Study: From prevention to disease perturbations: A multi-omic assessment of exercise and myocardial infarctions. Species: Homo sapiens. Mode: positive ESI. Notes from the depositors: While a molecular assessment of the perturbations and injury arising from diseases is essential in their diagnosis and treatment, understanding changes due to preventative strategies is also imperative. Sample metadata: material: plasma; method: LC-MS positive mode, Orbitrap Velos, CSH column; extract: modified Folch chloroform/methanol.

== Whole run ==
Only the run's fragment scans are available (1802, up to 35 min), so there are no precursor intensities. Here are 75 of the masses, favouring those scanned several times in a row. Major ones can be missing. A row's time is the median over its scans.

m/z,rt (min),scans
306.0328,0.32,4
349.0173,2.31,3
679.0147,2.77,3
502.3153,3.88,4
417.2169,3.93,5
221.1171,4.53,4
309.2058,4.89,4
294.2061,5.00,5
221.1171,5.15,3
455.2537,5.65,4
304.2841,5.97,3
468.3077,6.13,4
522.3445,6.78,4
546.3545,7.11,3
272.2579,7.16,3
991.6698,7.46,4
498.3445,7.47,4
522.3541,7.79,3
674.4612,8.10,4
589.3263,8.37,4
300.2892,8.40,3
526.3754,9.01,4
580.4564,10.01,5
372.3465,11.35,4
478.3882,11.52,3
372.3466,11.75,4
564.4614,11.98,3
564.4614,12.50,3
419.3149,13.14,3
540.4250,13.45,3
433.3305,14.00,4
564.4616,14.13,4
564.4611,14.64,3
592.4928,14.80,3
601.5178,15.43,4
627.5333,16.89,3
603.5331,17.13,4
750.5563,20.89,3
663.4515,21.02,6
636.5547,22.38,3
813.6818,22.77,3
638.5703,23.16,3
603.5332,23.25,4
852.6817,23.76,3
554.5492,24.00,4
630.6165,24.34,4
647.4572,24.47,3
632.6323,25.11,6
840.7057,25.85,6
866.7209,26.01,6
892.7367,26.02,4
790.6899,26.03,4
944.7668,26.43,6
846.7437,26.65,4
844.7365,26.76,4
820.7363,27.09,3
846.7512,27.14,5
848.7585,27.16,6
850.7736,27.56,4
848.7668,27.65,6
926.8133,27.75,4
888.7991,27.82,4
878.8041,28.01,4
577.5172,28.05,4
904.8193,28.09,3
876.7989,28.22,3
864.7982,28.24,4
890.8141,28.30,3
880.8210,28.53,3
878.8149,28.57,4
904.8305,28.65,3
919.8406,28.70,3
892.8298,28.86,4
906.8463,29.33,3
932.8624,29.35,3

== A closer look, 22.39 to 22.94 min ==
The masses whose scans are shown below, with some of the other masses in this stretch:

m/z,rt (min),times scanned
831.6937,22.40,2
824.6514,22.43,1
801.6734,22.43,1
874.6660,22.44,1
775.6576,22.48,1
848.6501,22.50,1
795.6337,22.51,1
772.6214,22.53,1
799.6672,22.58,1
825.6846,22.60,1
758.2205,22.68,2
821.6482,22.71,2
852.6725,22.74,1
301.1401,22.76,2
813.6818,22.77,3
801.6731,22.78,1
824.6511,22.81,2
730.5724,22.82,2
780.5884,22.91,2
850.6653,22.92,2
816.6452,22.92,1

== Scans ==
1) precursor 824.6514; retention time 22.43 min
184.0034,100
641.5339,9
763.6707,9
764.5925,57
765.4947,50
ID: C48H91NO7P+; most likely C48H90NO7P as [M+H]+. No structure assigned. Confidence 0.86. Likely class: Glycerophospholipids. A better scan would help confirm this.

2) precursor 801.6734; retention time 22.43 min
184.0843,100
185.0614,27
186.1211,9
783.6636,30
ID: Likely the lipid SM 41:2;O2 (C46H91N2O6P, [M+H]+). What was isolated is the M+2 isotope of that ion. Confidence 0.75.

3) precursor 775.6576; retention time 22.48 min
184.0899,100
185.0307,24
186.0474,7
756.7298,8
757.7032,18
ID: Best ion formula, uncertain: C44H90N2O6P+. What was isolated is the M+2 isotope of that ion.

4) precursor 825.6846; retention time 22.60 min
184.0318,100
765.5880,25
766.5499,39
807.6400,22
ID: Likely the lipid SM 43:3;O2 (C48H93N2O6P, [M+H]+). A better scan would help confirm this. Confidence 0.84.

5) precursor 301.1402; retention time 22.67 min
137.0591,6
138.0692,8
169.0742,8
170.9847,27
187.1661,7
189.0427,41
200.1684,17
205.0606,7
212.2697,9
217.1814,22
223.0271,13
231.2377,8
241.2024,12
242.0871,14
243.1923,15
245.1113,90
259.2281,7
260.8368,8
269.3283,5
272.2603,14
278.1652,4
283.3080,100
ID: Best ion formula, uncertain: C16H22NaO4+.

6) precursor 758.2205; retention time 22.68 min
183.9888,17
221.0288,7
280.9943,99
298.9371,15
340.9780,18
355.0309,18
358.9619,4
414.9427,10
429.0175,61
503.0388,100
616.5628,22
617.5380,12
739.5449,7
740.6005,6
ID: Likely siloxane background ion. A better scan would help confirm this. Confidence 0.93.

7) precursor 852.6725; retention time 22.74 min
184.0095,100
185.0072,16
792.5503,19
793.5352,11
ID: Best ion formula, uncertain: C50H93NO7P+. What was isolated is the M+2 isotope of that ion.

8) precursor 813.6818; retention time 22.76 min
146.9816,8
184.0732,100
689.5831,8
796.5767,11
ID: [M+H]+ of SM 42:2;O2, C47H93N2O6P. Confidence 0.98.

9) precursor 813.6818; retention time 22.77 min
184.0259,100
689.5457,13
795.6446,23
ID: Best ion formula, uncertain: C47H94N2O6P+. A better scan would help confirm this.

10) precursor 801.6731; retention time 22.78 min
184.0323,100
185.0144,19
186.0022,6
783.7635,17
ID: Best ion formula, uncertain: C46H92N2O6P+. What was isolated is the M+2 isotope of that ion.

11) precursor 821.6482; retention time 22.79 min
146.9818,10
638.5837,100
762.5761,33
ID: C46H91N2NaO6P+; most likely C46H91N2O6P as [M+Na]+. No structure assigned. Confidence 0.98.

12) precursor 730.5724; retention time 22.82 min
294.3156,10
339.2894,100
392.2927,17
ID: The ion is C41H81NO7P+. Confidence 1.00. Likely class: Glycerophospholipids.

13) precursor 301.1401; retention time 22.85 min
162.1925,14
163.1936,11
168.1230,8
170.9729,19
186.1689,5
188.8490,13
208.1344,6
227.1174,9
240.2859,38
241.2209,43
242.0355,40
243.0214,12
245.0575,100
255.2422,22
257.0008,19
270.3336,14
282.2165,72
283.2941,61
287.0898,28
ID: Best ion formula, uncertain: C16H22NaO4+. A better scan would help confirm this.

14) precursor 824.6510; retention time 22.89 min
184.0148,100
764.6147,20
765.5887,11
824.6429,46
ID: C48H91NO7P+; most likely C48H90NO7P as [M+H]+. No structure assigned. A better scan would help confirm this. Confidence 0.73.

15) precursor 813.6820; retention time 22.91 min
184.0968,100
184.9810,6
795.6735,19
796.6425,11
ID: Best ion formula, uncertain: C47H94N2O6P+. Confidence 0.50.

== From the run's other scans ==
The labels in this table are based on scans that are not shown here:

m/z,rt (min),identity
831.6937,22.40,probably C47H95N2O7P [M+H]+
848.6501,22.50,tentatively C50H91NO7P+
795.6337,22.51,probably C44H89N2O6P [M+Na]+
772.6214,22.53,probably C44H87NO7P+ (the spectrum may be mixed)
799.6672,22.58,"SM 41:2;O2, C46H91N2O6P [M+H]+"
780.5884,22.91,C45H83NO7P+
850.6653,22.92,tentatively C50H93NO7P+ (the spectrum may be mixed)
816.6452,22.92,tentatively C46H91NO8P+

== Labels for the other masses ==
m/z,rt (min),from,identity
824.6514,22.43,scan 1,probably C48H90NO7P [M+H]+
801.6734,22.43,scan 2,perhaps an isotope peak of C46H92N2O6P+
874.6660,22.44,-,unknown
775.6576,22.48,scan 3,perhaps an isotope peak of C44H90N2O6P+
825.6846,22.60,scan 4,"likely SM 43:3;O2, C48H93N2O6P [M+H]+"
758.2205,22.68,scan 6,probably a siloxane background ion
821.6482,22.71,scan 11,probably C46H91N2O6P [M+Na]+
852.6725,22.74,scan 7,perhaps an isotope peak of C50H93NO7P+
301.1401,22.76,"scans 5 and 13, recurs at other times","tentatively C16H22NaO4+ (perhaps background, or a peak's tail)"
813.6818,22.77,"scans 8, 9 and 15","SM 42:2;O2, C47H93N2O6P [M+H]+"
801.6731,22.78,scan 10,perhaps an isotope peak of C46H92N2O6P+
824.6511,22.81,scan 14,probably C48H90NO7P [M+H]+
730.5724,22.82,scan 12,C41H81NO7P+